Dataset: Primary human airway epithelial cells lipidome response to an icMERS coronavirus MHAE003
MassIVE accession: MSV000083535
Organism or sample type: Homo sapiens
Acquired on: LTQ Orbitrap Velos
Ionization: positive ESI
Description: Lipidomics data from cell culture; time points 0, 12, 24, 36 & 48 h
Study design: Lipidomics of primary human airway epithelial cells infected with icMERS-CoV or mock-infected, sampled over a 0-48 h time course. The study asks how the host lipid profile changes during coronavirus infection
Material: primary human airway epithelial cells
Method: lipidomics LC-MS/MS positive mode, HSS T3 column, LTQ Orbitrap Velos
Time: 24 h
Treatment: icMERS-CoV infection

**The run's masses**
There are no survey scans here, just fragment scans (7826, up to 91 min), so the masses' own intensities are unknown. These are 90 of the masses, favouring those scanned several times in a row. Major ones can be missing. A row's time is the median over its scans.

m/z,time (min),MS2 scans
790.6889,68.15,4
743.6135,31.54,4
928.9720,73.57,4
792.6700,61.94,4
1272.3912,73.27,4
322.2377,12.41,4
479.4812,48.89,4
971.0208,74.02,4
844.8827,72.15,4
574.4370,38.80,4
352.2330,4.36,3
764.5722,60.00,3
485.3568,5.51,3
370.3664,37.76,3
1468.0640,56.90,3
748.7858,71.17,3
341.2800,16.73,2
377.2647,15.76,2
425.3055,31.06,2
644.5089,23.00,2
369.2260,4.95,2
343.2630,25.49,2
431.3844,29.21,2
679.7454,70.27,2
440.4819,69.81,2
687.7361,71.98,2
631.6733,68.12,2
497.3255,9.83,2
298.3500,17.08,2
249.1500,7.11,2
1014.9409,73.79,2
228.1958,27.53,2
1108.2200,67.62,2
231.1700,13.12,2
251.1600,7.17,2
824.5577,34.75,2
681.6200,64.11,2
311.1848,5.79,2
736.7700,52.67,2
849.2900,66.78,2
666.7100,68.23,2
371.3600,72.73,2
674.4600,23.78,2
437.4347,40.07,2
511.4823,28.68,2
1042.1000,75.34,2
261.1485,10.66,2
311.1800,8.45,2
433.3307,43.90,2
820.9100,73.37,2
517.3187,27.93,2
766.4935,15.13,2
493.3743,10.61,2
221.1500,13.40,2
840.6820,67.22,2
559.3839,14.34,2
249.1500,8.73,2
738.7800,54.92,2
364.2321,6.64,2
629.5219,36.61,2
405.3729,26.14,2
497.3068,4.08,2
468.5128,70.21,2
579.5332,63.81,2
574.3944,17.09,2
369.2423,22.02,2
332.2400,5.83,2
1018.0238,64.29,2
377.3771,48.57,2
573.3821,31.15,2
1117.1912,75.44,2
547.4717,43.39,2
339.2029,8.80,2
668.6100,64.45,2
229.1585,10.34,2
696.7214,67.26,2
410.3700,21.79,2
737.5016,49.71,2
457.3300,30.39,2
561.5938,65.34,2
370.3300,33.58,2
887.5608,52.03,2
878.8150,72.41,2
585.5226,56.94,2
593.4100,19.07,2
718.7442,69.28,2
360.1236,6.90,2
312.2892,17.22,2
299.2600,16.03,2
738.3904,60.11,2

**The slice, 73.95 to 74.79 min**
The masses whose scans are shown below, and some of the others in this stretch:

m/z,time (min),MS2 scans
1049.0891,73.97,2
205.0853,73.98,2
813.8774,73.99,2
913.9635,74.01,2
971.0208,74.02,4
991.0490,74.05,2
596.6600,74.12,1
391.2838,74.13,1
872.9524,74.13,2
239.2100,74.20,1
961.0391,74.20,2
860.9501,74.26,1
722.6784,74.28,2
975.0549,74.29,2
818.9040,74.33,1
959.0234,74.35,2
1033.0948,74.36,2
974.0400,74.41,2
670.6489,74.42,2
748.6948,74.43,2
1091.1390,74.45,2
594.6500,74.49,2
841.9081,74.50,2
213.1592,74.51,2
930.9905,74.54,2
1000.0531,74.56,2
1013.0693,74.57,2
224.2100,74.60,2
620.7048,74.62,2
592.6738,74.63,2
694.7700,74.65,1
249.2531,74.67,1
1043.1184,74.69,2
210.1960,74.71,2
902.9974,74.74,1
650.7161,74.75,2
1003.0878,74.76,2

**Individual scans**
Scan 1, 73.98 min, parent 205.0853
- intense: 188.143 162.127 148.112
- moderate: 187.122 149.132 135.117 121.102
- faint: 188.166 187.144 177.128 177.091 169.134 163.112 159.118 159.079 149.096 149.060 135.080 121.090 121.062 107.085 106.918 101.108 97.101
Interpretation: Best ion formula, uncertain: C12H13O3+. This spectrum alone may not be enough to confirm it.

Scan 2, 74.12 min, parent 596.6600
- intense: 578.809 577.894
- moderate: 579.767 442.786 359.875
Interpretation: Likely inorganic or metal-containing ion.

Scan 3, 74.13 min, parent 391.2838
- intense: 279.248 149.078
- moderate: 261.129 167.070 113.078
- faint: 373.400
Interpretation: Best ion formula, uncertain: C24H39O4+. A better scan would help confirm this. Some main peaks are unassigned, so the spectrum may be mixed.

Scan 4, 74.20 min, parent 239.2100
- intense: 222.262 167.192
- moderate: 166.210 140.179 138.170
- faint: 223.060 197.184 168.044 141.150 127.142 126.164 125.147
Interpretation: Best ion formula, uncertain: C14H27N2O+. A better scan would help confirm this. Some main peaks are unassigned, so the spectrum may be mixed.

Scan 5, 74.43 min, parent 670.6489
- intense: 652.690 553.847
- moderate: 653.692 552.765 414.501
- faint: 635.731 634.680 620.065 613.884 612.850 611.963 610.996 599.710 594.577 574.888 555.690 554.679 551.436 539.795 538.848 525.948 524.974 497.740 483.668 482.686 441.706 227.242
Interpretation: Best ion formula, uncertain: C45H84NO2+. A better scan would help confirm this.

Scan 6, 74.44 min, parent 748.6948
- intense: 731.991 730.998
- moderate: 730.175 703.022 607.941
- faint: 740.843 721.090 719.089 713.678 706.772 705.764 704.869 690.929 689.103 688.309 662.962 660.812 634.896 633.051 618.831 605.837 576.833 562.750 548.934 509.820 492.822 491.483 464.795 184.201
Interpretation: Best ion formula, uncertain: C51H90NO2+.

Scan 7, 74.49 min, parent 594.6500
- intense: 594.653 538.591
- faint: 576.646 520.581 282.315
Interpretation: Best ion formula, uncertain: C40H84NO+. Class: Organonitrogen compounds.
Ranked candidates for C40H83NO [M+H]+: 5% CCCCCCCCCCCCCCCCCC[N+]([O-])(CCCCCCCCCCCCCCCCCC)C(C)(C)C (in silico) | 5% N-butyl-N-octadecyloctadecan-1-amine oxide, CCCCCCCCCCCCCCCCCC[N+]([O-])(CCCC)CCCCCCCCCCCCCCCCCC | 90% none of these
Peak formulas, by exact mass: 282.315 C19H40N+ | 520.581 C36H74N+ loss of C4H10O | 538.591 C36H76NO+ loss of C4H8 | 576.646 C40H82N+ loss of H2O | 594.653 C40H84NO+ precursor

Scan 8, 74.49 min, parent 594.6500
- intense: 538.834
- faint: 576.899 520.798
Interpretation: Best ion formula, uncertain: C40H84NO+. A better scan would help confirm this.

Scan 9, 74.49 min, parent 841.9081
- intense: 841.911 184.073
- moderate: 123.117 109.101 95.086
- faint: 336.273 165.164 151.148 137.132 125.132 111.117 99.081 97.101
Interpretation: Small ions: 165.164 C12H21+, 151.148 C11H19+, 137.132 C10H17+, 125.132 C9H17+, 123.117 C9H15+, 111.117 C8H15+, 109.101 C8H13+, 97.101 C7H13+, 95.086 C7H11+.

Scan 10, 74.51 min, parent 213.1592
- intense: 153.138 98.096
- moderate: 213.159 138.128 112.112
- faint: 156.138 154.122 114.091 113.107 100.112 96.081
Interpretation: Ion C11H21N2O2+, likely [M+H]+ of C11H20N2O2; structure open.
Peak formulas, by exact mass: 96.081 C6H10N+ loss of C5H11NO2 | 98.096 C6H12N+ loss of C5H9NO2 | 100.112 C6H14N+ loss of C5H7NO2 | 112.112 C7H14N+ loss of C4H7NO2 | 113.107 C6H13N2+ loss of C5H8O2 | 114.091 C6H12NO+ loss of C5H9NO | 138.128 C9H16N+ loss of C2H5NO2 | 153.138 C9H17N2+ loss of C2H4O2 | 154.122 C9H16NO+ loss of C2H5NO | 156.138 C9H18NO+ loss of C2H3NO | 213.159 C11H21N2O2+ precursor

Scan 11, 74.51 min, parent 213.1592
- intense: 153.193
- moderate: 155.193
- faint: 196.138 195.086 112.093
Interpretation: Best ion formula, uncertain: C11H21N2O2+. A better scan would help confirm this. Some main peaks are unassigned, so the spectrum may be mixed.

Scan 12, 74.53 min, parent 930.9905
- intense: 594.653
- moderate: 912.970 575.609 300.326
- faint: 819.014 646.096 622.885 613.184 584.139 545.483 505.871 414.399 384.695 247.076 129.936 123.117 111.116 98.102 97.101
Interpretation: Small ions: 123.117 C9H15+, 111.116 C8H15+, 97.101 C7H13+.

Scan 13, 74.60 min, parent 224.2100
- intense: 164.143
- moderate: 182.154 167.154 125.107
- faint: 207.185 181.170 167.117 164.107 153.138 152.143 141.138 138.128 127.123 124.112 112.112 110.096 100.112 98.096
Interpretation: Ion C13H26N3+, likely [M+H]+ of C13H25N3; structure open.
Ranked candidates for C13H25N3 [M+H]+: 11% CC(C)C1N2CC3(C)CN1CC(C)(C2)C3N | 89% none of these
Peak formulas, by exact mass: 98.096 C6H12N+ loss of C7H14N2 | 100.112 C6H14N+ loss of C7H12N2 | 110.096 C7H12N+ loss of C6H14N2 | 112.112 C7H14N+ loss of C6H12N2 | 124.112 C8H14N+ loss of C5H12N2 | 125.107 C7H13N2+ loss of C6H13N | 127.123 C7H15N2+ loss of C6H11N | 138.128 C9H16N+ loss of C4H10N2 | 141.138 C8H17N2+ loss of C5H9N | 152.143 C10H18N+ loss of C3H8N2 | 153.138 C9H17N2+ loss of C4H9N | 164.143 C11H18N+ loss of C2H8N2 | 167.154 C10H19N2+ loss of C3H7N | 181.170 C11H21N2+ loss of C2H5N | 207.185 C13H23N2+ loss of NH3

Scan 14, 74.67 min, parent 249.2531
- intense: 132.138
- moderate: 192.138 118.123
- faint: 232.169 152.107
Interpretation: Small ions: 132.138 C7H18NO+, 118.123 C6H16NO+.

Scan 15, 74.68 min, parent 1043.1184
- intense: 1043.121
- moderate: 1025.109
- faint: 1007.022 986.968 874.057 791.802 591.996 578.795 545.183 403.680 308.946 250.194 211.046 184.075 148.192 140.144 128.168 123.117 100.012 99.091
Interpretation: Precursor loses H2O to 1025.109. Small ions: 140.144 C9H18N+, 123.117 C9H15+, 99.091 C5H11N2+.

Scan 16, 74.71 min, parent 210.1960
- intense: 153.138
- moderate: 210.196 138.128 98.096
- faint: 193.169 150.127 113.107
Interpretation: Ion C12H24N3+, likely [M+H]+ of C12H23N3; structure open.
Peak formulas, by exact mass: 98.096 C6H12N+ loss of C6H12N2 | 113.107 C6H13N2+ loss of C6H11N | 138.128 C9H16N+ loss of C3H8N2 | 150.127 C10H16N+ loss of C2H8N2 | 153.138 C9H17N2+ loss of C3H7N | 193.169 C12H21N2+ loss of NH3 | 210.196 C12H24N3+ precursor

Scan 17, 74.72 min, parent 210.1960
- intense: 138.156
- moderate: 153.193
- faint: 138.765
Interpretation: Composition C12H24N3+; not identified further. A better scan would help confirm this. Some main peaks are unassigned, so the spectrum may be mixed.

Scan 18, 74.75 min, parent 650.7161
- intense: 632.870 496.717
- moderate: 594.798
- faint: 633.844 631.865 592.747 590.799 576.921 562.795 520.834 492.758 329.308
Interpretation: Likely inorganic or metal-containing ion.

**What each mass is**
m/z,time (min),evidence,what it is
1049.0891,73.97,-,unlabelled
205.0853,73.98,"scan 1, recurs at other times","tentatively C12H13O3+ (perhaps background, or a peak's tail)"
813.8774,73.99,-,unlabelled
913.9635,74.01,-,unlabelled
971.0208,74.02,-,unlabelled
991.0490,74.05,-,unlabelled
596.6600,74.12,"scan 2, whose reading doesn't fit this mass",unlabelled
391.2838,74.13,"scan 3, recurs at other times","tentatively C24H39O4+ (the spectrum may be mixed) (perhaps background, or a peak's tail)"
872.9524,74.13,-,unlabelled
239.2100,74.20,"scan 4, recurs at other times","tentatively C14H27N2O+ (the spectrum may be mixed) (perhaps background, or a peak's tail)"
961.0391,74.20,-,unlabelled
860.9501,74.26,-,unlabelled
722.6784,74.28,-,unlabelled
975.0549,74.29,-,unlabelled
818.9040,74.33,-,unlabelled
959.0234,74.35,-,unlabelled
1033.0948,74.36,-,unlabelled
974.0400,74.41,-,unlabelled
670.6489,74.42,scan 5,tentatively C45H84NO2+
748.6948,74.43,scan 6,tentatively C51H90NO2+
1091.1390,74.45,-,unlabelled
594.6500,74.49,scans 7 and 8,tentatively C40H84NO+
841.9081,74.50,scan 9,unlabelled
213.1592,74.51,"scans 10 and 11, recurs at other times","probably C11H20N2O2 [M+H]+ (perhaps background, or a peak's tail)"
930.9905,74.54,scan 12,unlabelled
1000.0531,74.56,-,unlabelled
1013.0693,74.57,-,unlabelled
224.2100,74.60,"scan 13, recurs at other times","probably C13H25N3 [M+H]+ (perhaps background, or a peak's tail)"
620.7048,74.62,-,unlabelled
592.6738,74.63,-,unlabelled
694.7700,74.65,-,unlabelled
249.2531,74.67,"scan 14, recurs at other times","unlabelled (perhaps background, or a peak's tail)"
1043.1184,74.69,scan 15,unlabelled
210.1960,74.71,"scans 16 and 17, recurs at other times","probably C12H23N3 [M+H]+ (perhaps background, or a peak's tail)"
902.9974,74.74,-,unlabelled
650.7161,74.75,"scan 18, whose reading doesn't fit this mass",unlabelled
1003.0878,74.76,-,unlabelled